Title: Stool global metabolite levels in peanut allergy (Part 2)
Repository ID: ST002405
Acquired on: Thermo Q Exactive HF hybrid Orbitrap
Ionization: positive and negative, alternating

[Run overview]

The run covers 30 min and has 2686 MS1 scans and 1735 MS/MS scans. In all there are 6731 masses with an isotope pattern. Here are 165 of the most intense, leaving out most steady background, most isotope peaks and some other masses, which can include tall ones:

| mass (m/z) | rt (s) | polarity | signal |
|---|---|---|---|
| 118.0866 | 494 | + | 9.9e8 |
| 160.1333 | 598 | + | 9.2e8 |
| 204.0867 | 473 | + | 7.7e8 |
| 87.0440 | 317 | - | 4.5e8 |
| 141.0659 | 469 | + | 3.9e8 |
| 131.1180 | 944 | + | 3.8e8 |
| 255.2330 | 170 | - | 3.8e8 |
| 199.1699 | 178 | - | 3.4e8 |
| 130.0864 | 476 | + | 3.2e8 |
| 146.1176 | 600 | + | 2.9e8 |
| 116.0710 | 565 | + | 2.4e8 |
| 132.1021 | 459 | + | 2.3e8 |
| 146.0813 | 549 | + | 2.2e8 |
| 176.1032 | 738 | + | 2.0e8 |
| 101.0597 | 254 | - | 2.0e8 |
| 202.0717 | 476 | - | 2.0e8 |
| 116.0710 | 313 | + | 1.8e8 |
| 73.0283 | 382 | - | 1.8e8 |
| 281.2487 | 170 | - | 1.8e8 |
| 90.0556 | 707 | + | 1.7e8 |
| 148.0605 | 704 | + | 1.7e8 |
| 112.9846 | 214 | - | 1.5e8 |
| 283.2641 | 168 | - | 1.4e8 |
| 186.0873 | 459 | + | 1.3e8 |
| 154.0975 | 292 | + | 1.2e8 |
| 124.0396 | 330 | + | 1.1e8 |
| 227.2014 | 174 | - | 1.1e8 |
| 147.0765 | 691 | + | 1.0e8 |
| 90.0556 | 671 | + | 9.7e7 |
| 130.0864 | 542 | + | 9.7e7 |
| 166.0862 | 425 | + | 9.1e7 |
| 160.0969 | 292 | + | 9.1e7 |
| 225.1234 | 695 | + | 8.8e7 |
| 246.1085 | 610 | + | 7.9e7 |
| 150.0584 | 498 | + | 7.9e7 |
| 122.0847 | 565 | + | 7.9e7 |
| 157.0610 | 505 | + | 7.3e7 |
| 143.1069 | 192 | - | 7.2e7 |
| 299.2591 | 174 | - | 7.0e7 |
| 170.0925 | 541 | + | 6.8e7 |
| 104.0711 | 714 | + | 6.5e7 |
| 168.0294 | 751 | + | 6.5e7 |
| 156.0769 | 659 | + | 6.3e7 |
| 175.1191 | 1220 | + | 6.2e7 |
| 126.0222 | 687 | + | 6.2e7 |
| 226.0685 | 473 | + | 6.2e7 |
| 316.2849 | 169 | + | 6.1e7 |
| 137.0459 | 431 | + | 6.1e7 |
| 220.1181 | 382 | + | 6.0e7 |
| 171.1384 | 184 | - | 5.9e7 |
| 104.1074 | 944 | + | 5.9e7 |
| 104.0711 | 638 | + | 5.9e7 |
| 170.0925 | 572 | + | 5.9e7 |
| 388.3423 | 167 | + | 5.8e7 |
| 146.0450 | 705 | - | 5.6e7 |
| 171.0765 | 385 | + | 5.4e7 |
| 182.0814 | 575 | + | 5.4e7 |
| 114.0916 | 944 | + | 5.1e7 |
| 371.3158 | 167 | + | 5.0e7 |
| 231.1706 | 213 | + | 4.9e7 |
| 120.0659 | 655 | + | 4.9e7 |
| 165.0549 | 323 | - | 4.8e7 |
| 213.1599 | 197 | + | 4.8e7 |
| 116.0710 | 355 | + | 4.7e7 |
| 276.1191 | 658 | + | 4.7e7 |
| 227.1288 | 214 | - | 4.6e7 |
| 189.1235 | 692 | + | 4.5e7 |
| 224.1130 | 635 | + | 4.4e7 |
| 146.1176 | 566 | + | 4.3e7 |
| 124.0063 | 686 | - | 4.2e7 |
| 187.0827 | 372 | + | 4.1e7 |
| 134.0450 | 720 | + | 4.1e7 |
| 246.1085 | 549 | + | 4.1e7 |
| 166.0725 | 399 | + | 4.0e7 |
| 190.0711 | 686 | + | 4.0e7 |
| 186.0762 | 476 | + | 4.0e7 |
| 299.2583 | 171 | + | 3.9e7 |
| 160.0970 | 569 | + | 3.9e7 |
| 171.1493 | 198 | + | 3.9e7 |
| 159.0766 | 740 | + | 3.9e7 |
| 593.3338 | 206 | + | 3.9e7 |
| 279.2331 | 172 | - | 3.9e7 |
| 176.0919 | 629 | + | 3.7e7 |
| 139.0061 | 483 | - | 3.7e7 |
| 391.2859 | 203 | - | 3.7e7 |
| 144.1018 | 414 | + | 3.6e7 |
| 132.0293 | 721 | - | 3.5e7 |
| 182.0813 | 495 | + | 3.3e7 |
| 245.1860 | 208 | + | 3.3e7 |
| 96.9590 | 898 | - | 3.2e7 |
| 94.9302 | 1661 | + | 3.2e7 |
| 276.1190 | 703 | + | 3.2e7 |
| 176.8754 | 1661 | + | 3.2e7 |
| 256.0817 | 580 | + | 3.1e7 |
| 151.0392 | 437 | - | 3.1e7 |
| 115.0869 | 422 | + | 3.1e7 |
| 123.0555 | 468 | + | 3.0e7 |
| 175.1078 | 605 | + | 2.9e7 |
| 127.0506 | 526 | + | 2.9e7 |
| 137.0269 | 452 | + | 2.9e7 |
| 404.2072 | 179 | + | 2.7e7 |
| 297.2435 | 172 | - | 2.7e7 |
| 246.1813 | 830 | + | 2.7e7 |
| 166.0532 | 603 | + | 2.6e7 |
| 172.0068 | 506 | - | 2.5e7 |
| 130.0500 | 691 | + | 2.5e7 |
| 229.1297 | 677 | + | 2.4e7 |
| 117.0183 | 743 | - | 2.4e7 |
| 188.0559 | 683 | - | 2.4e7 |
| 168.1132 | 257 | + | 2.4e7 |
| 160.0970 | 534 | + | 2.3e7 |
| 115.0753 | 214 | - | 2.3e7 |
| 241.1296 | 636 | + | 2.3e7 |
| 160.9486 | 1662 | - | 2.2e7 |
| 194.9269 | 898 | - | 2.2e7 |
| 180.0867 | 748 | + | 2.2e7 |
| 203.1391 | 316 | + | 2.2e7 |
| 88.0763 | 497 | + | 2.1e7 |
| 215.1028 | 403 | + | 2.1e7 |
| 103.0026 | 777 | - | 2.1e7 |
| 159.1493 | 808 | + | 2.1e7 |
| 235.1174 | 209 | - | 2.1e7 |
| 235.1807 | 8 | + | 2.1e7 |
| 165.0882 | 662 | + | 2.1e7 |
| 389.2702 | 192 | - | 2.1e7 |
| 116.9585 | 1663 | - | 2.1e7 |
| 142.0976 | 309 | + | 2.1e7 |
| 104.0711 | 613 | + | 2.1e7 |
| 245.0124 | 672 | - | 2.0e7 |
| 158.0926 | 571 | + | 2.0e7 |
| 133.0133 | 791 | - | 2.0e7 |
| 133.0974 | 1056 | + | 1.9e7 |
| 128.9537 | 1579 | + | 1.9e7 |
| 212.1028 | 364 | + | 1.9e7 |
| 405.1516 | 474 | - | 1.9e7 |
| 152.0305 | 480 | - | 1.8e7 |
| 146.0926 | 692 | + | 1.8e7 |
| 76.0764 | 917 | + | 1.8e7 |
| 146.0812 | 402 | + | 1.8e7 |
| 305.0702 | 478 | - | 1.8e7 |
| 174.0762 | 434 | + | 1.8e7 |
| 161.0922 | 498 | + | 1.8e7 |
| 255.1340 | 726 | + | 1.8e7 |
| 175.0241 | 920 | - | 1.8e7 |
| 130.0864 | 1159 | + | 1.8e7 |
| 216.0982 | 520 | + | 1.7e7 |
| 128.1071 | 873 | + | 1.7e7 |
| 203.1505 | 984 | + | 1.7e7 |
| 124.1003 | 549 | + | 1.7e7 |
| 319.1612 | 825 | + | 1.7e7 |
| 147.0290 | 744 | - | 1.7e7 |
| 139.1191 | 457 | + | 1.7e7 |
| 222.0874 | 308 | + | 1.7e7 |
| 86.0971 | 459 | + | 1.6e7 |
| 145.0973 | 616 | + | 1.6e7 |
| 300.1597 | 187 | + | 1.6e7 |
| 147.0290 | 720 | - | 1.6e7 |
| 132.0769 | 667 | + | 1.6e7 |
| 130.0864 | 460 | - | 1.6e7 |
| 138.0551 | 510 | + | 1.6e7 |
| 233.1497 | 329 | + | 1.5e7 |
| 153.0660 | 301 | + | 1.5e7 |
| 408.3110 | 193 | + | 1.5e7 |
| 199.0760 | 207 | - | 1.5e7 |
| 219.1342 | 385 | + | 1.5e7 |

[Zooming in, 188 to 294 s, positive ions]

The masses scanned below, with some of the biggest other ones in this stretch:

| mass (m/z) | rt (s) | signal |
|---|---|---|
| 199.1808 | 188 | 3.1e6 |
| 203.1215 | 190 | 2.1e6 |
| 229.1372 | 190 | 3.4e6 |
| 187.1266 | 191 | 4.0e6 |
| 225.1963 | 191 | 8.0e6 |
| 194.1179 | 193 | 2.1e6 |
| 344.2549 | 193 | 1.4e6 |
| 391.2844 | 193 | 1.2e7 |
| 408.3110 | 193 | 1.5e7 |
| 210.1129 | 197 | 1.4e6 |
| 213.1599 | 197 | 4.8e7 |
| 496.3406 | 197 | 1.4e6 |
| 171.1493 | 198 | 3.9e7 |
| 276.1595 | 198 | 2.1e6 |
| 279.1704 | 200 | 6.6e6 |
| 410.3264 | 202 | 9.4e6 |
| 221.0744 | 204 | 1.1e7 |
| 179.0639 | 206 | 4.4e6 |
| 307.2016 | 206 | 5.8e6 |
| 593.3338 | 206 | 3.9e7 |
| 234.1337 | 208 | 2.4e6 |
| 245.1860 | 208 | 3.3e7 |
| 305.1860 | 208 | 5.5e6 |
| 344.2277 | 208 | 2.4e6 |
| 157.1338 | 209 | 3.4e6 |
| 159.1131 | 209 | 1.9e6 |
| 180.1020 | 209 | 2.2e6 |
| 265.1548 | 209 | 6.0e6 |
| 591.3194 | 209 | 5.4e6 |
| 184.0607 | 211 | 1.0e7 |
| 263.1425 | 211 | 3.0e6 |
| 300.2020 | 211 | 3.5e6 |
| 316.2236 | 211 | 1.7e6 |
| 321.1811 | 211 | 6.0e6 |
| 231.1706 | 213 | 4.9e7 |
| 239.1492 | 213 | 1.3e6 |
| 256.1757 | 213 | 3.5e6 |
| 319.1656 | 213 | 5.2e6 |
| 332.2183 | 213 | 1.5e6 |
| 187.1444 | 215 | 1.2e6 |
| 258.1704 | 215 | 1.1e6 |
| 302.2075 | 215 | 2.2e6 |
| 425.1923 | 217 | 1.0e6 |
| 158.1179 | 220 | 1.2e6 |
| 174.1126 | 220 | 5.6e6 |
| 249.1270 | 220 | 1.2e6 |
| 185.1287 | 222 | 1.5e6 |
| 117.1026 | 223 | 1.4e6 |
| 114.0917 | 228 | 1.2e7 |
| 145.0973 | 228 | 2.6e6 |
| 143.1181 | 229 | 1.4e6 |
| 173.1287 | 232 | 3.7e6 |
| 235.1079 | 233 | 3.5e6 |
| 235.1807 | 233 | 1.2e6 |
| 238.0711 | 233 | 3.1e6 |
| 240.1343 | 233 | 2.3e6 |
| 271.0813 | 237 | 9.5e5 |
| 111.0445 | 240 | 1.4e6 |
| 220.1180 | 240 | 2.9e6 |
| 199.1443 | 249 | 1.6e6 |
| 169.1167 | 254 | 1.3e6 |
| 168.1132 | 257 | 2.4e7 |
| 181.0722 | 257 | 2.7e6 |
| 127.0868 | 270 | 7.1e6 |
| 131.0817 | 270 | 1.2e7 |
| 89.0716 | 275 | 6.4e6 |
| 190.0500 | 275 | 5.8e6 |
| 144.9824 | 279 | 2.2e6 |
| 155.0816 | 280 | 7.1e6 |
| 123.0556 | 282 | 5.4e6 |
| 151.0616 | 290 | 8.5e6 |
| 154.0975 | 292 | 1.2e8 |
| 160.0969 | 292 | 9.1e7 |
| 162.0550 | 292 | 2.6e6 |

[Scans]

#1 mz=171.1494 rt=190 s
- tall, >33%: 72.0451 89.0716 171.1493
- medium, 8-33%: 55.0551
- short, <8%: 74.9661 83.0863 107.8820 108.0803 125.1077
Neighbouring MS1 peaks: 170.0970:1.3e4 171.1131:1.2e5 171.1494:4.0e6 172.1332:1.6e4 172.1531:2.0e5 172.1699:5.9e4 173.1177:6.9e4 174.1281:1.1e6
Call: Likely formula C9H18N2O ([M+H]+, ion C9H19N2O+). (p = 0.90).
Annotated peaks: 55.0551 = C4H7+ (C5H12N2O lost) | 72.0451 = C3H6NO+ (C6H13N lost) | 83.0863 = C6H11+ (C3H8N2O lost) | 89.0716 = C3H9N2O+ (C6H10 lost) | 171.1493 = precursor
Ranked candidates for C9H18N2O [M+H]+: 0.28 3-Cyclohexyl-1,1-dimethylurea, CN(C)C(=O)NC1CCCCC1 | 0.72 other

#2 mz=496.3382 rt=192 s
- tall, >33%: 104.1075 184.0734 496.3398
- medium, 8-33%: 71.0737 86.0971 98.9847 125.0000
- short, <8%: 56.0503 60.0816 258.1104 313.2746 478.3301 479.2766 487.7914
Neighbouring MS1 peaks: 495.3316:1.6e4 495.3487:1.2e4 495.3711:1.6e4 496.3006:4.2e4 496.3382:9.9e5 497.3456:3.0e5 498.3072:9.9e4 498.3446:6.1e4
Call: Fragments are those of a lysophosphatidylcholine. Mass fits LPC 16:0, C24H50NO7P, as [M+H]+.
Annotated peaks: 60.0816 = C3H10N+ | 86.0971 = C5H12N+ | 98.9847 = H4O4P+ | 104.1075 = C5H14NO+ | 125.0000 = C2H6O4P+ | 184.0734 = C5H15NO4P+ | 478.3301 = C24H49NO6P+ (H2O lost) | 496.3398 = precursor

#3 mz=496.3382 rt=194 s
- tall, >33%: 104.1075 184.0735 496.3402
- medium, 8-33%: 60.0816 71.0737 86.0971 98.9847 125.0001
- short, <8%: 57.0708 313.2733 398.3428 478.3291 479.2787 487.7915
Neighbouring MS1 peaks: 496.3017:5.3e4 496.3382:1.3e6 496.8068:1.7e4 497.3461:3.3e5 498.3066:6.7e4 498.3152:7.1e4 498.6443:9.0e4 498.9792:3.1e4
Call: LPC 16:0, C24H50NO7P, [M+H]+; lysophosphatidylcholine by its class-specific fragments.
Annotated peaks: 60.0816 = C3H10N+ | 86.0971 = C5H12N+ | 98.9847 = H4O4P+ | 104.1075 = C5H14NO+ | 125.0001 = C2H6O4P+ | 184.0735 = C5H15NO4P+ | 478.3291 = C24H49NO6P+ (H2O lost) | 496.3402 = precursor

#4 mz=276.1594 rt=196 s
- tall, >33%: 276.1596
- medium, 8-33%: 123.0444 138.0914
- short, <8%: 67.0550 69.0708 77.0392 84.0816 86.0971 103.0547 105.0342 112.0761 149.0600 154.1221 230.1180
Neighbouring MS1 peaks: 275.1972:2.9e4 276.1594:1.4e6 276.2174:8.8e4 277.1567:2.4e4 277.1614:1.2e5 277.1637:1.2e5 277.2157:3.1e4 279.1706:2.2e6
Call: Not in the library, but it fragments like Piperanine (O=C(C=CCCc1ccc2c(c1)OCO2)N1CCCCC1) offset by -12.0000 = -C. Likely C16H21NO3, observed as [M+H]+. The link is tentative.
Annotated peaks: 69.0708 = C5H9+ | 84.0816 = C5H10N+ (C11H12O3 lost) | 86.0971 = C5H12N+ (C11H10O3 lost) | 112.0761 = C6H10NO+ (C10H12O2 lost) | 123.0444 = C7H7O2+ (C9H15NO lost) | 138.0914 = C8H12NO+ (C8H10O2 lost) | 149.0600 = C9H9O2+ (C7H13NO lost) | 154.1221 = C9H16NO+ (C7H6O2 lost) | 276.1596 = precursor

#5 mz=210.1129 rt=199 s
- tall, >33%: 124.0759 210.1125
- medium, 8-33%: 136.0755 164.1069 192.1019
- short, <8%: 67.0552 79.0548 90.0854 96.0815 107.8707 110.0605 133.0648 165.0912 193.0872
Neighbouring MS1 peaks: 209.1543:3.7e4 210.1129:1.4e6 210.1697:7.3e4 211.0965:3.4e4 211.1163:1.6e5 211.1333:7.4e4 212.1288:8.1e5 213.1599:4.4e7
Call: Likely formula C11H15NO3 ([M+H]+, ion C11H16NO3+). (p = 0.75).
Annotated peaks: 79.0548 = C6H7+ (C5H9NO3 lost) | 96.0815 = C6H10N+ (C5H6O3 lost) | 110.0605 = C6H8NO+ (C5H8O2 lost) | 124.0759 = C7H10NO+ (C4H6O2 lost) | 133.0648 = C9H9O+ (C2H7NO2 lost) | 136.0755 = C8H10NO+ (C3H6O2 lost) | 164.1069 = C10H14NO+ (CH2O2 lost) | 165.0912 = C10H13O2+ (CH3NO lost) | 192.1019 = C11H14NO2+ (H2O lost) | 210.1125 = precursor

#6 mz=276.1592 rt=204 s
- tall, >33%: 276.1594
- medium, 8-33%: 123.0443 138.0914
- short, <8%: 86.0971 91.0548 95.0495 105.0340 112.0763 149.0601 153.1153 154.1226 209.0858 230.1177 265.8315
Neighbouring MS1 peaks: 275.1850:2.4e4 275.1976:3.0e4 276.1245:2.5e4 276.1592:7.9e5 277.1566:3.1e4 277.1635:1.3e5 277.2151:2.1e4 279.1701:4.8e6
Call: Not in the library, but it fragments like Piperanine (O=C(C=CCCc1ccc2c(c1)OCO2)N1CCCCC1) offset by -12.0000 = -C. Likely C16H21NO3, observed as [M+H]+. The formula is firmer than the structure.
Annotated peaks: 86.0971 = C5H12N+ (C11H10O3 lost) | 112.0763 = C6H10NO+ (C10H12O2 lost) | 123.0443 = C7H7O2+ (C9H15NO lost) | 138.0914 = C8H12NO+ (C8H10O2 lost) | 149.0601 = C9H9O2+ (C7H13NO lost) | 154.1226 = C9H16NO+ (C7H6O2 lost) | 276.1594 = precursor

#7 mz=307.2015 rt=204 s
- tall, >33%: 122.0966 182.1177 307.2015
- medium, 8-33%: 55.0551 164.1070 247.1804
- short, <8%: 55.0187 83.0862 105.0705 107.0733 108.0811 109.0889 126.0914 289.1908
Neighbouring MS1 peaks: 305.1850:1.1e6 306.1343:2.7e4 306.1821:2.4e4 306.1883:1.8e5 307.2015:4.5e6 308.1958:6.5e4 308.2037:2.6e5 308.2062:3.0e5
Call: Tentative composition C17H27N2O3+. (p = 0.51).
Annotated peaks: 55.0551 = C4H7+ | 108.0811 = C7H10N+ (C10H17NO3 lost) | 122.0966 = C8H12N+ (C9H15NO3 lost) | 126.0914 = C7H12NO+ (C10H15NO2 lost) | 164.1070 = C10H14NO+ (C7H13NO2 lost) | 182.1177 = C10H16NO2+ (C7H11NO lost) | 247.1804 = C15H23N2O+ (C2H4O2 lost) | 289.1908 = C17H25N2O2+ (H2O lost) | 307.2015 = precursor

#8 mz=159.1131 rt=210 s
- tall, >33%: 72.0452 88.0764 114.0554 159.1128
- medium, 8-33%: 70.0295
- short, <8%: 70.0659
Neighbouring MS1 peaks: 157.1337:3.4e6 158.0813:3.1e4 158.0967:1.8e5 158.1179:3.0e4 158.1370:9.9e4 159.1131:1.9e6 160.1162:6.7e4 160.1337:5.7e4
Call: Ion formula C7H15N2O2+; adduct and structure open. (p = 1.00).
Annotated peaks: 70.0295 = C3H4NO+ (C4H11NO lost) | 70.0659 = C4H8N+ (C3H7NO2 lost) | 72.0452 = C3H6NO+ (C4H9NO lost) | 88.0764 = C4H10NO+ (C3H5NO lost) | 114.0554 = C5H8NO2+ (C2H7N lost) | 159.1128 = precursor

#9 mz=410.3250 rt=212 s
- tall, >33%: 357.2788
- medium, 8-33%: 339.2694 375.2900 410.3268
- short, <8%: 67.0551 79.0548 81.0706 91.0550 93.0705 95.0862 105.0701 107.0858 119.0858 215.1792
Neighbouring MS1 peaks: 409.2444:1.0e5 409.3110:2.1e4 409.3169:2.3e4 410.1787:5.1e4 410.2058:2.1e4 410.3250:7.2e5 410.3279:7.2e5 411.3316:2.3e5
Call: Formula C24H40O4, ion [M+NH4]+. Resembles ChenoDeoxyCholic acid (CC(CCC(=O)O)C1CCC2C3C(O)CC4CC(O)CCC4(C)C3CCC12C) but not peak for peak; possibly an isomer. Alternative with the same formula: Deoxycholic acid (CC(CCC(=O)O)C1CCC2C3CCC4CC(O)CCC4(C)C3CC(O)C12C).
Annotated peaks: 67.0551 = C5H7+ | 79.0548 = C6H7+ | 81.0706 = C6H9+ | 91.0550 = C7H7+ | 93.0705 = C7H9+ | 95.0862 = C7H11+ | 105.0701 = C8H9+ | 107.0858 = C8H11+ | 119.0858 = C9H11+ | 215.1792 = C16H23+ | 339.2694 = C24H35O+ | 357.2788 = C24H37O2+ (2 H2O + NH3 lost) | 375.2900 = C24H39O3+ (H2O + NH3 lost) | 410.3268 = precursor

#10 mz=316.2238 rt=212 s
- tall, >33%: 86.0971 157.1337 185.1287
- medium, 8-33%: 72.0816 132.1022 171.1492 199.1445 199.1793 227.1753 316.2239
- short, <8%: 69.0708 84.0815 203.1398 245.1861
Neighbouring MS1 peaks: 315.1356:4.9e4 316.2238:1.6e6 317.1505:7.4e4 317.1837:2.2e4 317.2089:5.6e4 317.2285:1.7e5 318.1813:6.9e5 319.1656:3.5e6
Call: Tentatively Ala-Leu-Ile, CCC(C)C(NC(=O)C(CC(C)C)NC(=O)C(C)N)C(=O)O or a related isomer (C15H29N3O4, [M+H]+). (p = 0.51).
Annotated peaks: 69.0708 = C5H9+ | 72.0816 = C4H10N+ | 84.0815 = C5H10N+ | 86.0971 = C5H12N+ | 132.1022 = C6H14NO2+ (C9H16N2O2 lost) | 157.1337 = C8H17N2O+ (C7H13NO3 lost) | 171.1492 = C9H19N2O+ (C6H11NO3 lost) | 185.1287 = C9H17N2O2+ (C6H13NO2 lost) | 199.1445 = C10H19N2O2+ (C5H11NO2 lost) | 203.1398 = C9H19N2O3+ (C6H11NO lost) | 227.1753 = C12H23N2O2+ (C3H7NO2 lost) | 245.1861 = C12H25N2O3+ (C3H5NO lost) | 316.2239 = precursor

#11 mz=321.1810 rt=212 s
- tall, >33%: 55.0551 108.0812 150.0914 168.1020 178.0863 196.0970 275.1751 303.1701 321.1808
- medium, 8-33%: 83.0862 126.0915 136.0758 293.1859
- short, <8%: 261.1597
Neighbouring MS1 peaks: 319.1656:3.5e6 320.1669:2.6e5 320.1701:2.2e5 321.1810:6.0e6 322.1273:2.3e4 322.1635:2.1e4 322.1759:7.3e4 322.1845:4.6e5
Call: Likely formula C17H24N2O4 ([M+H]+, ion C17H25N2O4+). (p = 0.91).
Annotated peaks: 55.0551 = C4H7+ | 83.0862 = C6H11+ | 108.0812 = C7H10N+ | 126.0915 = C7H12NO+ (C10H13NO3 lost) | 136.0758 = C8H10NO+ (C9H15NO3 lost) | 150.0914 = C9H12NO+ (C8H13NO3 lost) | 168.1020 = C9H14NO2+ (C8H11NO2 lost) | 178.0863 = C10H12NO2+ (C7H13NO2 lost) | 196.0970 = C10H14NO3+ (C7H11NO lost) | 261.1597 = C15H21N2O2+ (C2H4O2 lost) | 275.1751 = C16H23N2O2+ (CH2O2 lost) | 293.1859 = C16H25N2O3+ (CO lost) | 303.1701 = C17H23N2O3+ (H2O lost) | 321.1808 = precursor

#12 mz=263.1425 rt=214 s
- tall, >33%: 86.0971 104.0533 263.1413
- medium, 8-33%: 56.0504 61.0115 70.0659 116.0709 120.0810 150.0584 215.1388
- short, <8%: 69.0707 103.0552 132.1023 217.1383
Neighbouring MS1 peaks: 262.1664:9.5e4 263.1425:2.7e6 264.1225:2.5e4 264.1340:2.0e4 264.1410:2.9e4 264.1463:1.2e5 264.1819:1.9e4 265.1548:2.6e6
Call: Likely formula C11H22N2O3S ([M+H]+, ion C11H23N2O3S+). (p = 0.96). Likely class: Carboxylic acids and derivatives.
Annotated peaks: 56.0504 = C3H6N+ | 61.0115 = C2H5S+ | 69.0707 = C5H9+ (C6H14N2O3S lost) | 70.0659 = C4H8N+ (C7H15NO3S lost) | 86.0971 = C5H12N+ (C6H11NO3S lost) | 103.0552 = C8H7+ | 104.0533 = C4H10NS+ (C7H13NO3 lost) | 116.0709 = C5H10NO2+ (C6H13NOS lost) | 120.0810 = C8H10N+ | 132.1023 = C6H14NO2+ (C5H9NOS lost) | 150.0584 = C5H12NO2S+ (C6H11NO lost) | 215.1388 = C10H19N2O3+ (CH4S lost) | 217.1383 = C10H21N2OS+ (CH2O2 lost) | 263.1413 = precursor

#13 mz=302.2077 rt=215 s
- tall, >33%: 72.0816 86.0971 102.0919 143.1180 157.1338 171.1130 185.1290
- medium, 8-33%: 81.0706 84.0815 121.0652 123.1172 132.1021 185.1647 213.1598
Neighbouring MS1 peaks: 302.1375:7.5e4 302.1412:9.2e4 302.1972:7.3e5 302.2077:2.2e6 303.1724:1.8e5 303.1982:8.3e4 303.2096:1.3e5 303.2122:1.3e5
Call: Likely formula C14H27N3O4 ([M+H]+, ion C14H28N3O4+). (p = 0.97).
Annotated peaks: 72.0816 = C4H10N+ | 81.0706 = C6H9+ | 84.0815 = C5H10N+ | 86.0971 = C5H12N+ | 102.0919 = C5H12NO+ | 121.0652 = C8H9O+ | 123.1172 = C9H15+ (C5H13N3O4 lost) | 132.1021 = C6H14NO2+ (C8H14N2O2 lost) | 143.1180 = C7H15N2O+ (C7H13NO3 lost) | 157.1338 = C8H17N2O+ (C6H11NO3 lost) | 171.1130 = C8H15N2O2+ (C6H13NO2 lost) | 185.1290 = C9H17N2O2+ (C5H11NO2 lost) | 185.1647 = C10H21N2O+ (C4H7NO3 lost) | 213.1598 = C11H21N2O2+ (C3H7NO2 lost)

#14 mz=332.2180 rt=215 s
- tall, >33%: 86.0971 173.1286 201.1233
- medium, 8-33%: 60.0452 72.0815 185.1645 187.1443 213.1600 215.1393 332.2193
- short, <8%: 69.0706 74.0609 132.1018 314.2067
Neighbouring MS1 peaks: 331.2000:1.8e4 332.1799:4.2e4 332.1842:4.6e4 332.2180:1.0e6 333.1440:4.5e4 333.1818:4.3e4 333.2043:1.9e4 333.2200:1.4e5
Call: Likely formula C15H29N3O5 ([M+H]+, ion C15H30N3O5+). (p = 0.96).
Annotated peaks: 60.0452 = C2H6NO+ | 69.0706 = C5H9+ | 72.0815 = C4H10N+ | 74.0609 = C3H8NO+ | 86.0971 = C5H12N+ | 132.1018 = C6H14NO2+ | 173.1286 = C8H17N2O2+ (C7H13NO3 lost) | 185.1645 = C10H21N2O+ (C5H9NO4 lost) | 187.1443 = C9H19N2O2+ (C6H11NO3 lost) | 201.1233 = C9H17N2O3+ (C6H13NO2 lost) | 213.1600 = C11H21N2O2+ (C4H9NO3 lost) | 215.1393 = C10H19N2O3+ (C5H11NO2 lost) | 314.2067 = C15H28N3O4+ (H2O lost) | 332.2193 = precursor
Ranked candidates for C15H29N3O5 [M+H]+: 0.20 Thr-Val-Leu, CC(C)CC(NC(=O)C(NC(=O)C(N)C(C)O)C(C)C)C(=O)O | 0.14 Thr-Val-Ile, CCC(C)C(NC(=O)C(NC(=O)C(N)C(C)O)C(C)C)C(=O)O | 0.66 other

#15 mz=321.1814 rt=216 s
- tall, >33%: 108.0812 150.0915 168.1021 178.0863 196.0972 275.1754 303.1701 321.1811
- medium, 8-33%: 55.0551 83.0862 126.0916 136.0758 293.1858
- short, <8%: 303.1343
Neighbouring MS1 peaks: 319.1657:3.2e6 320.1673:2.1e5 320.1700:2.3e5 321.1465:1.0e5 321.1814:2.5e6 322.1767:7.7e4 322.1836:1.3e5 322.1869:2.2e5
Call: Likely formula C17H24N2O4 ([M+H]+, ion C17H25N2O4+). (p = 0.90).
Annotated peaks: 55.0551 = C4H7+ | 83.0862 = C6H11+ | 108.0812 = C7H10N+ | 126.0916 = C7H12NO+ (C10H13NO3 lost) | 136.0758 = C8H10NO+ (C9H15NO3 lost) | 150.0915 = C9H12NO+ (C8H13NO3 lost) | 168.1021 = C9H14NO2+ (C8H11NO2 lost) | 178.0863 = C10H12NO2+ (C7H13NO2 lost) | 196.0972 = C10H14NO3+ (C7H11NO lost) | 275.1754 = C16H23N2O2+ (CH2O2 lost) | 293.1858 = C16H25N2O3+ (CO lost) | 303.1701 = C17H23N2O3+ (H2O lost) | 321.1811 = precursor

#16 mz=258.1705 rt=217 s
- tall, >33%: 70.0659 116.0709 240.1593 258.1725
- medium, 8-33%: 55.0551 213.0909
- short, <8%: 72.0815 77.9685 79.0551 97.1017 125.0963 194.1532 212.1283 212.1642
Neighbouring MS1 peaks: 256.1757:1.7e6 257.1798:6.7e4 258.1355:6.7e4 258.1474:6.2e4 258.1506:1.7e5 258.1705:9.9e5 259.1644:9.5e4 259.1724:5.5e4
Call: Level 3: related to the [M+H]+ ion of 3-hydroxynonanoyl proline, CCCCCCC(O)CC(=O)N1CCCC1C(=O)O, with -CH2 (-14.0157 Da). Likely C13H23NO4, observed as [M+H]+. Most simply one CH2 fewer (demethylated form or lower homolog), position undetermined. The link is tentative.
Annotated peaks: 55.0551 = C4H7+ | 70.0659 = C4H8N+ (C9H16O4 lost) | 79.0551 = C6H7+ (C7H17NO4 lost) | 97.1017 = C7H13+ (C6H11NO4 lost) | 116.0709 = C5H10NO2+ (C8H14O2 lost) | 125.0963 = C8H13O+ (C5H11NO3 lost) | 212.1642 = C12H22NO2+ (CH2O2 lost) | 240.1593 = C13H22NO3+ (H2O lost) | 258.1725 = precursor

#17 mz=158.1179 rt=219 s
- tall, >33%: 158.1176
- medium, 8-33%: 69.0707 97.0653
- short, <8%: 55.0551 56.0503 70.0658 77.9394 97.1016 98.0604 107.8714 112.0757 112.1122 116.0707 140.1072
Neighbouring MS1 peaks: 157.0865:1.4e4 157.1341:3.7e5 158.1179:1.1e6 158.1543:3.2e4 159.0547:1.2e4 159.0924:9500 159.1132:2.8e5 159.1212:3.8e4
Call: Level 3: related to the [M+H]+ ion of 1-(2-Hydroxyethyl)pyrrolidin-2-one, O=C1CCCN1CCO, with +C2H4 (+28.0313 Da). That gives C8H15NO2 ([M+H]+). The scaffold is a hypothesis.
Annotated peaks: 56.0503 = C3H6N+ (C5H10O2 lost) | 69.0707 = C5H9+ (C3H7NO2 lost) | 70.0658 = C4H8N+ (C4H8O2 lost) | 97.0653 = C6H9O+ (C2H7NO lost) | 97.1016 = C7H13+ (CH3NO2 lost) | 112.0757 = C6H10NO+ (C2H6O lost) | 112.1122 = C7H14N+ (CH2O2 lost) | 140.1072 = C8H14NO+ (H2O lost) | 158.1176 = precursor

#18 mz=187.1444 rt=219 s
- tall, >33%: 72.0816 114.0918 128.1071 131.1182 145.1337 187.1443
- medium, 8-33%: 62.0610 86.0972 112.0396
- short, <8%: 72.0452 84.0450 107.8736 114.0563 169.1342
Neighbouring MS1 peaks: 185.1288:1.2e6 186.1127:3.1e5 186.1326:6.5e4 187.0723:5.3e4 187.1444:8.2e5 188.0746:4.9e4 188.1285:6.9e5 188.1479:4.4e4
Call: Comes out with scan 14, which has this ion among its fragments, so it may be a piece broken off in the ion source. Without that clue: Ion formula C9H19N2O2+; adduct and structure open. (p = 1.00). Likely class: Carboxylic acids and derivatives.
Annotated peaks: 62.0610 = C2H8NO+ (C7H11NO lost) | 72.0452 = C3H6NO+ (C6H13NO lost) | 72.0816 = C4H10N+ (C5H9NO2 lost) | 84.0450 = C4H6NO+ (C5H13NO lost) | 86.0972 = C5H12N+ (C4H7NO2 lost) | 114.0918 = C6H12NO+ (C3H7NO lost) | 128.1071 = C7H14NO+ (C2H5NO lost) | 131.1182 = C6H15N2O+ (C3H4O lost) | 145.1337 = C7H17N2O+ (C2H2O lost) | 169.1342 = C9H17N2O+ (H2O lost) | 187.1443 = precursor

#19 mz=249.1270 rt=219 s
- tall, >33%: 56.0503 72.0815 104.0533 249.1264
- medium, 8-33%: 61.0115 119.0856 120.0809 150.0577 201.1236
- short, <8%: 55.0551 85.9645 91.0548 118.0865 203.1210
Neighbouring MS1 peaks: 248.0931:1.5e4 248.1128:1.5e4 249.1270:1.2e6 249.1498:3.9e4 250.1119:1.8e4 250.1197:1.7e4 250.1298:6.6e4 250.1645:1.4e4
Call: Formula C10H20N2O3S, ion [M+H]+. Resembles met-val (CSCCC(N)C(=O)NC(C(=O)O)C(C)C) but not peak for peak; possibly an isomer. Belongs to Carboxylic acids and derivatives.
Annotated peaks: 55.0551 = C4H7+ (C6H14N2O3S lost) | 56.0503 = C3H6N+ (C7H15NO3S lost) | 61.0115 = C2H5S+ (C8H16N2O3 lost) | 72.0815 = C4H10N+ (C6H11NO3S lost) | 104.0533 = C4H10NS+ (C6H11NO3 lost) | 118.0865 = C5H12NO2+ (C5H9NOS lost) | 120.0809 = C8H10N+ | 201.1236 = C9H17N2O3+ (CH4S lost) | 203.1210 = C9H19N2OS+ (CH2O2 lost) | 249.1264 = precursor

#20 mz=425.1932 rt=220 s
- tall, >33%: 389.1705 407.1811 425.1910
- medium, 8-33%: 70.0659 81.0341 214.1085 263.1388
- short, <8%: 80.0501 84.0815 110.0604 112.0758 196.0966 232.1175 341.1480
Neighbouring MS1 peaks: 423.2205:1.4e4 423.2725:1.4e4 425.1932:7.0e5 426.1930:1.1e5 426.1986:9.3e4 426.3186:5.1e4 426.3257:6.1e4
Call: Likely formula C20H28N2O8 ([M+H]+, ion C20H29N2O8+). (p = 0.98). Likely class: Carboxylic acids and derivatives.
Annotated peaks: 70.0659 = C4H8N+ | 80.0501 = C5H6N+ | 81.0341 = C5H5O+ | 84.0815 = C5H10N+ | 110.0604 = C6H8NO+ | 112.0758 = C6H10NO+ | 196.0966 = C10H14NO3+ | 214.1085 = C10H16NO4+ | 263.1388 = C14H19N2O3+ (C6H10O5 lost) | 389.1705 = C20H25N2O6+ (2 H2O lost) | 407.1811 = C20H27N2O7+ (H2O lost) | 425.1910 = precursor
Ranked candidates for C20H28N2O8 [M+H]+: 0.10 O=C(O)C(Cc1ccccc1)NC(=O)C1CCCN1CC(=O)C(O)C(O)C(O)CO (in silico) | 0.09 O=C(O)C(Cc1ccccc1)NC(=O)C1CCCN1CC1(O)OC(CO)C(O)C1O (in silico) | 0.81 other

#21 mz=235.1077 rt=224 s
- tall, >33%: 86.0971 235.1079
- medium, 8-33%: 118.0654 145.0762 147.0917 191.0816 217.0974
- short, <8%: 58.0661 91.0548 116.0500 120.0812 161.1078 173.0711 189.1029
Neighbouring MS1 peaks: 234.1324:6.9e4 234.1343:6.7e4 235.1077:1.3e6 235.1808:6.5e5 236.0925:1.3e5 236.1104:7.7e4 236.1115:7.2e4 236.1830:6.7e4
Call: Tentative composition C12H15N2O3+. This spectrum alone may not be enough to confirm it. (p = 0.84).
Annotated peaks: 58.0661 = C3H8N+ (C9H7NO3 lost) | 91.0548 = C7H7+ (C5H8N2O3 lost) | 116.0500 = C8H6N+ (C4H9NO3 lost) | 118.0654 = C8H8N+ (C4H7NO3 lost) | 120.0812 = C8H10N+ (C4H5NO3 lost) | 145.0762 = C9H9N2+ (C3H6O3 lost) | 147.0917 = C9H11N2+ (C3H4O3 lost) | 173.0711 = C10H9N2O+ (C2H6O2 lost) | 189.1029 = C11H13N2O+ (CH2O2 lost) | 191.0816 = C10H11N2O2+ (C2H4O lost) | 217.0974 = C12H13N2O2+ (H2O lost) | 235.1079 = precursor
Ranked candidates for C12H14N2O3 [M+H]+: 0.42 4-(2-hydroxyethyl)-6,7-dimethyl-1H-quinoxaline-2,3-dione, Cc1cc2[nH]c(=O)c(=O)n(CCO)c2cc1C | 0.58 other

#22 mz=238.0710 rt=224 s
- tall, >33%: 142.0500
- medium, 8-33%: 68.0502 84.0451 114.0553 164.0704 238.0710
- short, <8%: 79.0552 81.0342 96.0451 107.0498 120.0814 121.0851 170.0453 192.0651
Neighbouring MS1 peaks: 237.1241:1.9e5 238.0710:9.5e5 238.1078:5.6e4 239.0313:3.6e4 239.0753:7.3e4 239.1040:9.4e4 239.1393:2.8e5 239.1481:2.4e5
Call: Tentatively O=C(CN1C(=O)CCC1C(=O)O)c1ccco1 (C11H11NO5, [M+H]+). (p = 0.69). Likely class: Carboxylic acids and derivatives.
Annotated peaks: 68.0502 = C4H6N+ (C7H6O5 lost) | 79.0552 = C6H7+ (C5H5NO5 lost) | 84.0451 = C4H6NO+ (C7H6O4 lost) | 107.0498 = C7H7O+ (C4H5NO4 lost) | 114.0553 = C5H8NO2+ (C6H4O3 lost) | 142.0500 = C6H8NO3+ (C5H4O2 lost) | 164.0704 = C9H10NO2+ (C2H2O3 lost) | 170.0453 = C7H8NO4+ (C4H4O lost) | 192.0651 = C10H10NO3+ (CH2O2 lost) | 238.0710 = precursor
Ranked candidates for C11H11NO5 [M+H]+: 0.69 O=C(CN1C(=O)CCC1C(=O)O)c1ccco1 | 0.31 other

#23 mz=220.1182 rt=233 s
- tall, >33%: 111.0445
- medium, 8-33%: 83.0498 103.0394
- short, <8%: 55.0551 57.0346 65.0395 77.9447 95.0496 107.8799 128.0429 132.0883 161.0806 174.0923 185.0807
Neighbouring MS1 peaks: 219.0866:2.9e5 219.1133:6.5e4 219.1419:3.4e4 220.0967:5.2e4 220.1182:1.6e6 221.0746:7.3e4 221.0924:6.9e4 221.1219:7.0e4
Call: Ion formula C9H18NO5+; adduct and structure open. (p = 0.95).
Annotated peaks: 55.0551 = C4H7+ (C5H11NO5 lost) | 57.0346 = C3H5O+ (C6H13NO4 lost) | 83.0498 = C5H7O+ (C4H11NO4 lost) | 103.0394 = C4H7O3+ (C5H11NO2 lost) | 111.0445 = C6H7O2+ | 185.0807 = C9H13O4+ (H2O + NH3 lost)

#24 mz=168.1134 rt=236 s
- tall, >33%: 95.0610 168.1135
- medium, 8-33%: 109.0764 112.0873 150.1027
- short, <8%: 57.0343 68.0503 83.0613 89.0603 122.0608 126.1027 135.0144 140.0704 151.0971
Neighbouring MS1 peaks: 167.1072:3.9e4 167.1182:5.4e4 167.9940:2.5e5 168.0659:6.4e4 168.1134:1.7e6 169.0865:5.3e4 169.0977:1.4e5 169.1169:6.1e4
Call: [M+H]+ of C8H13N3O; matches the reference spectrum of CCC(=O)NCCc1c[nH]cn1.
Annotated peaks: 57.0343 = C3H5O+ (C5H9N3 lost) | 68.0503 = C4H6N+ (C4H8N2O lost) | 83.0613 = C4H7N2+ from *Cc1c[nH]cn1 | 95.0610 = C5H7N2+ from *CCc1c[nH]cn1 | 109.0764 = C6H9N2+ (C2H5NO lost) | 112.0873 = C5H10N3+ from *NCCc1c[nH]cn1 | 126.1027 = C6H12N3+ (C2H2O lost) | 150.1027 = C8H12N3+ (H2O lost) | 168.1135 = precursor

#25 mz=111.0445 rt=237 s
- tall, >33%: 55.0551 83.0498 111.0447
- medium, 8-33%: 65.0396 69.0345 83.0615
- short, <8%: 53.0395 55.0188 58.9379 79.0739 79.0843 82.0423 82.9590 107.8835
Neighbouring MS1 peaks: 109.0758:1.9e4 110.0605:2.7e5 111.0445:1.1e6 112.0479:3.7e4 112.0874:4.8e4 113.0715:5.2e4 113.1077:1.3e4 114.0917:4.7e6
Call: Comes out with scan 23, whose fragments include this mass, so it may be a piece formed before the scan. From this scan alone: Ion formula C6H7O2+; adduct and structure open. May be an in-source fragment. (p = 0.94).
Annotated peaks: 55.0188 = C3H3O+ (C3H4O lost) | 55.0551 = C4H7+ (C2O2 lost) | 65.0396 = C5H5+ (CH2O2 lost) | 69.0345 = C4H5O+ (C2H2O lost) | 83.0498 = C5H7O+ (CO lost) | 111.0447 = precursor

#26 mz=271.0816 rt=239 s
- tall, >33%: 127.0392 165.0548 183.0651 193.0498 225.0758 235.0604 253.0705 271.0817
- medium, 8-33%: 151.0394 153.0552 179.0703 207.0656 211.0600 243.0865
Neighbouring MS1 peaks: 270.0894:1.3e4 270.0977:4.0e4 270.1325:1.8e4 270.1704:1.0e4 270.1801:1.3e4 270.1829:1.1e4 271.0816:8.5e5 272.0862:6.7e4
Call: Likely formula C12H14O7 ([M+H]+, ion C12H15O7+). (p = 0.72).
Annotated peaks: 127.0392 = C6H7O3+ (C6H8O4 lost) | 151.0394 = C8H7O3+ (C4H8O4 lost) | 153.0552 = C8H9O3+ (C4H6O4 lost) | 165.0548 = C9H9O3+ (C3H6O4 lost) | 179.0703 = C10H11O3+ (C2H4O4 lost) | 183.0651 = C9H11O4+ (C3H4O3 lost) | 193.0498 = C10H9O4+ (C2H6O3 lost) | 207.0656 = C11H11O4+ (CH2O2 + H2O lost) | 211.0600 = C10H11O5+ (C2H4O2 lost) | 225.0758 = C11H13O5+ (CH2O2 lost) | 235.0604 = C12H11O5+ (2 H2O lost) | 243.0865 = C11H15O6+ (CO lost) | 253.0705 = C12H13O6+ (H2O lost) | 271.0817 = precursor

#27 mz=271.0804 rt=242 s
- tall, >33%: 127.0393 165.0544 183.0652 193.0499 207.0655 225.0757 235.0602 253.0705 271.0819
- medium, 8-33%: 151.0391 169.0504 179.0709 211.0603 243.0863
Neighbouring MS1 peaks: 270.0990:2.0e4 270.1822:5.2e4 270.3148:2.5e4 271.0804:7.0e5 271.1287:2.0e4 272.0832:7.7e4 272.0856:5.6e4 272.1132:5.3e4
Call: Likely formula C12H14O7 ([M+H]+, ion C12H15O7+). (p = 0.87).
Annotated peaks: 127.0393 = C6H7O3+ (C6H8O4 lost) | 151.0391 = C8H7O3+ (C4H8O4 lost) | 165.0544 = C9H9O3+ (C3H6O4 lost) | 169.0504 = C8H9O4+ (C4H6O3 lost) | 179.0709 = C10H11O3+ (C2H4O4 lost) | 183.0652 = C9H11O4+ (C3H4O3 lost) | 193.0499 = C10H9O4+ (C2H6O3 lost) | 207.0655 = C11H11O4+ (CH2O2 + H2O lost) | 211.0603 = C10H11O5+ (C2H4O2 lost) | 225.0757 = C11H13O5+ (CH2O2 lost) | 235.0602 = C12H11O5+ (2 H2O lost) | 243.0863 = C11H15O6+ (CO lost) | 253.0705 = C12H13O6+ (H2O lost) | 271.0819 = precursor

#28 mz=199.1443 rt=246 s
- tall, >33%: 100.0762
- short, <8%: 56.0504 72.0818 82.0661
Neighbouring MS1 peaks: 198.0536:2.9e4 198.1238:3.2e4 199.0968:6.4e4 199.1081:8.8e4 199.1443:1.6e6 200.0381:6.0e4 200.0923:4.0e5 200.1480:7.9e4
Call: Ion formula C10H19N2O2+; adduct and structure open. (p = 0.99).
Annotated peaks: 100.0762 = C5H10NO+ (C5H9NO lost)

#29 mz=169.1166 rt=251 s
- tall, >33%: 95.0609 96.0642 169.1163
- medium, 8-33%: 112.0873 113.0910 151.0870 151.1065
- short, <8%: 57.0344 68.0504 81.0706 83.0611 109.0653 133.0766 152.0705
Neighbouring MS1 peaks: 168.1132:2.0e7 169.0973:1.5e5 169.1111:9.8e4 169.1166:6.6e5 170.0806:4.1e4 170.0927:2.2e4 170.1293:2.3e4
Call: Ion formula C8H14N3O+; adduct and structure open. The selected precursor is its M+1 isotope peak.

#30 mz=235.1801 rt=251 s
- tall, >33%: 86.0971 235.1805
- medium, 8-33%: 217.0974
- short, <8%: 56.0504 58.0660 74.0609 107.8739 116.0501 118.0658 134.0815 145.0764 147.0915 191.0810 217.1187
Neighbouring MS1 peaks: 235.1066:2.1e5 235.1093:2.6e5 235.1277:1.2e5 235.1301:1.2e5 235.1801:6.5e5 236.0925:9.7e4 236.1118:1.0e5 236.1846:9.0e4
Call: Likely formula C14H22N2O ([M+H]+, ion C14H23N2O+). (p = 0.98). Likely class: Benzene and substituted derivatives.
Annotated peaks: 58.0660 = C3H8N+ (C11H15NO lost) | 74.0609 = C3H8NO+ (C11H15N lost) | 86.0971 = C5H12N+ (C9H11NO lost) | 147.0915 = C9H11N2+ (C5H12O lost) | 235.1805 = precursor

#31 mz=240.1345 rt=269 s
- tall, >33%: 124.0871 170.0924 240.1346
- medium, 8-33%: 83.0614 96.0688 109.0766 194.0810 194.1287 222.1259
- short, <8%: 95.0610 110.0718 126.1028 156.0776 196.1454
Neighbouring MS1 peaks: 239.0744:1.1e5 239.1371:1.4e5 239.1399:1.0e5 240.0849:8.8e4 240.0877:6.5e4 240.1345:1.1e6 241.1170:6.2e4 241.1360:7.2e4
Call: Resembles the [M+H]+ spectrum of N-Acetyl-3-methylhistidine (CC(=O)NC(Cc1cncn1C)C(=O)O, m/z 212.1030); the precursor differs by +C2H4. So [M+H]+ of C11H17N3O3. The scaffold is a hypothesis.
Annotated peaks: 83.0614 = C4H7N2+ (C7H11NO3 lost) | 95.0610 = C5H7N2+ (C6H11NO3 lost) | 109.0766 = C6H9N2+ (C5H9NO3 lost) | 124.0871 = C6H10N3+ (C5H8O3 lost) | 126.1028 = C6H12N3+ (C5H6O3 lost) | 170.0924 = C7H12N3O2+ (C4H6O lost) | 194.0810 = C10H12NO3+ (CH6N2 lost) | 194.1287 = C10H16N3O+ (CH2O2 lost) | 196.1454 = C10H18N3O+ (CO2 lost) | 240.1346 = precursor

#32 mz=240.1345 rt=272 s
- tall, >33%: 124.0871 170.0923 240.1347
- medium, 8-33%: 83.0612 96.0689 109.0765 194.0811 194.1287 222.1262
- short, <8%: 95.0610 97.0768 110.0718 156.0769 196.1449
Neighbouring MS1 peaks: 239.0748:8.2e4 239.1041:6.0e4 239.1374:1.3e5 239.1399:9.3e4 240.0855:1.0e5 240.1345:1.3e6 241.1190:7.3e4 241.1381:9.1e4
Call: Level 3: related to the [M+H]+ ion of N-Acetyl-3-methylhistidine, CC(=O)NC(Cc1cncn1C)C(=O)O, with +C2H4 (+28.0313 Da). Ion C11H18N3O3+, neutral C11H17N3O3. Treat the relationship as a lead only.
Annotated peaks: 83.0612 = C4H7N2+ (C7H11NO3 lost) | 95.0610 = C5H7N2+ (C6H11NO3 lost) | 97.0768 = C5H9N2+ (C6H9NO3 lost) | 109.0765 = C6H9N2+ (C5H9NO3 lost) | 124.0871 = C6H10N3+ (C5H8O3 lost) | 170.0923 = C7H12N3O2+ (C4H6O lost) | 194.0811 = C10H12NO3+ (CH6N2 lost) | 194.1287 = C10H16N3O+ (CH2O2 lost) | 196.1449 = C10H18N3O+ (CO2 lost) | 240.1347 = precursor

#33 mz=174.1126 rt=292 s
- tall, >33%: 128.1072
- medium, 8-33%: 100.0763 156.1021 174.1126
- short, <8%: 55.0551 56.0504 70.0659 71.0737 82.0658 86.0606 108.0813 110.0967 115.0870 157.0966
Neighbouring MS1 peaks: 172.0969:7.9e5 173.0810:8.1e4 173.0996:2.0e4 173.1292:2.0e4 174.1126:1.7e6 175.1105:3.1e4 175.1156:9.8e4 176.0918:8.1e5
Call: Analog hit: a known compound | CCCCN1CC(O)CC1C(=O)O | [M+H]+ | delta -14.0157 | -CH2. So [M+H]+ of C8H15NO3. Most simply one CH2 fewer (demethylated form or lower homolog), position undetermined. Treat the relationship as a lead only.
Annotated peaks: 86.0606 = C4H8NO+ (C4H8O2 lost) | 100.0763 = C5H10NO+ (C3H6O2 lost) | 110.0967 = C7H12N+ (CH2O2 + H2O lost) | 128.1072 = C7H14NO+ (CH2O2 lost) | 156.1021 = C8H14NO2+ (H2O lost) | 174.1126 = precursor

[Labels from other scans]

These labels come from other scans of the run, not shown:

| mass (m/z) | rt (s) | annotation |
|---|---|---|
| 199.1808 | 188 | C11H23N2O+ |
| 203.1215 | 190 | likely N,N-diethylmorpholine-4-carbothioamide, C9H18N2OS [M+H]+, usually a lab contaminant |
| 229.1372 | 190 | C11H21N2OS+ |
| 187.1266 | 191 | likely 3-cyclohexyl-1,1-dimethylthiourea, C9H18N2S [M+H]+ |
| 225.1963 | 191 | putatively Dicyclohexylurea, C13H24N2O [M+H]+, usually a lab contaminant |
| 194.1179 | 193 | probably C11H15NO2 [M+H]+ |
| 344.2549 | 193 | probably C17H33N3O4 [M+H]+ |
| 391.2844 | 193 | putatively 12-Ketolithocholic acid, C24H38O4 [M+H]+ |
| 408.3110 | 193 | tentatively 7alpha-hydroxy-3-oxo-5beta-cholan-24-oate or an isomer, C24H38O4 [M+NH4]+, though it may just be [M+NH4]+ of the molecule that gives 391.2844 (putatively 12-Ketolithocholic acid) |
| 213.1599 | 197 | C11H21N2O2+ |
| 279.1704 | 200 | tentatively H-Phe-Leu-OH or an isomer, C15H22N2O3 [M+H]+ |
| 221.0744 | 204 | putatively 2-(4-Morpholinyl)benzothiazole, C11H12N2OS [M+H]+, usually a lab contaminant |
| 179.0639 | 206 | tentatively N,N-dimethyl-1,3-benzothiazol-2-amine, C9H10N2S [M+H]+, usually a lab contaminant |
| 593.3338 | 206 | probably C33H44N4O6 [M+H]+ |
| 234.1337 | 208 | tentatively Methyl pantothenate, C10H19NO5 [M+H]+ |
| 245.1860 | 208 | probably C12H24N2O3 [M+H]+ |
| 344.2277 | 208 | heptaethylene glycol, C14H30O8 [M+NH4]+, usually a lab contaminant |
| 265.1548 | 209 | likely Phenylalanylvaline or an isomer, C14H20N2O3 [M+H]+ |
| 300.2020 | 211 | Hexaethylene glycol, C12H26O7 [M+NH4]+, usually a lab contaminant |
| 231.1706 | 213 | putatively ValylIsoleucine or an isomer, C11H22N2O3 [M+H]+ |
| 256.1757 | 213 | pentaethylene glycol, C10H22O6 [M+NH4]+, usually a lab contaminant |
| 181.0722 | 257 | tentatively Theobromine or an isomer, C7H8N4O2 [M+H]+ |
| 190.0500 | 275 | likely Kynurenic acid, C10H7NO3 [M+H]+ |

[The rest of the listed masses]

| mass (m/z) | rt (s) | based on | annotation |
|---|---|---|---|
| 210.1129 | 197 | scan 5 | probably C11H15NO3 [M+H]+ |
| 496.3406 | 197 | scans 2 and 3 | LPC 16:0, C24H50NO7P [M+H]+ |
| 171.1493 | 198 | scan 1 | probably C9H18N2O [M+H]+ |
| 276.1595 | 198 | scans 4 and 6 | probably C16H21NO3 [M+H]+ |
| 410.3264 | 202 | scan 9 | tentatively ChenoDeoxyCholic acid or an isomer, C24H40O4 [M+NH4]+ |
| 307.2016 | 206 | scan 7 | tentatively C17H27N2O3+ |
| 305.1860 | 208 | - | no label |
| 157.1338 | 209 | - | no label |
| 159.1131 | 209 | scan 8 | C7H15N2O2+ |
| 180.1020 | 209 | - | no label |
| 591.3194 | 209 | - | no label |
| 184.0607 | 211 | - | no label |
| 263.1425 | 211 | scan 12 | probably C11H22N2O3S [M+H]+ |
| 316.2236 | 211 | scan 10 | tentatively Ala-Leu-Ile or an isomer, C15H29N3O4 [M+H]+ |
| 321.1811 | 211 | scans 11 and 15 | probably C17H24N2O4 [M+H]+ |
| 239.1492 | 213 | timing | probably [M+H]+ of the molecule that gives 256.1757 (pentaethylene glycol), usually a lab contaminant |
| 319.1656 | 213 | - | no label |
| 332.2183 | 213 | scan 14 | probably C15H29N3O5 [M+H]+ |
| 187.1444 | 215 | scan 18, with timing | C9H19N2O2+, probably an in-source fragment of the molecule that gives 332.2183 (C15H29N3O5) |
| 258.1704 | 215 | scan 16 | probably C13H23NO4 [M+H]+ |
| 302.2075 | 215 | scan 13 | probably C14H27N3O4 [M+H]+ |
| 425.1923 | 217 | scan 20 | probably C20H28N2O8 [M+H]+ |
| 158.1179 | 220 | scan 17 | probably C8H15NO2 [M+H]+ |
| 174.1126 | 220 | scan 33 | probably C8H15NO3 [M+H]+ |
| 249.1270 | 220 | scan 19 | tentatively met-val or an isomer, C10H20N2O3S [M+H]+ |
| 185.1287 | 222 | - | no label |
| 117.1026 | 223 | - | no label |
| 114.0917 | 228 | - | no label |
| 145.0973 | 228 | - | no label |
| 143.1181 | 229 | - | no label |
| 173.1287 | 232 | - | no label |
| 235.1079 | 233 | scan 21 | tentatively C12H15N2O3+ |
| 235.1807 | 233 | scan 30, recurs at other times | probably C14H22N2O [M+H]+ (perhaps background, or a peak's tail) |
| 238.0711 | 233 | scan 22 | tentatively O=C(CN1C(=O)CCC1C(=O)O)c1ccco1, C11H11NO5 [M+H]+ |
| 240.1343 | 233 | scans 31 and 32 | probably C11H17N3O3 [M+H]+ |
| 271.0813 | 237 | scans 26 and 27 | probably C12H14O7 [M+H]+ |
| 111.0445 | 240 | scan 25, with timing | C6H7O2+, probably an in-source fragment of the molecule that gives 220.1180 (C9H18NO5+) |
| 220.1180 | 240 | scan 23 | C9H18NO5+ |
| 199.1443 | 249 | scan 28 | C10H19N2O2+ |
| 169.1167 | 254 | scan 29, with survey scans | probably an isotope peak of 168.1132 |
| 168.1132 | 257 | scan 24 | putatively CCC(=O)NCCc1c[nH]cn1, C8H13N3O [M+H]+ |
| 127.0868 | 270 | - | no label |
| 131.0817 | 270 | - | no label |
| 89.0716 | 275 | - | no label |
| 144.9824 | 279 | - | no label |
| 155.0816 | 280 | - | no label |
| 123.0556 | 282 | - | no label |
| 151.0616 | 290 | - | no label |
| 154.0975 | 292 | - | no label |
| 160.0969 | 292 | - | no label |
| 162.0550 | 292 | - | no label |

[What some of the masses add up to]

- At 213 s, 2 masses probably come from one molecule, pentaethylene glycol (C10H22O6), usually a lab contaminant: 256.1757 [M+NH4]+ and 239.1492 [M+H]+.
- At 213 s, 2 masses probably come from one molecule, C15H29N3O5: 332.2183 [M+H]+ and 187.1444 fragment.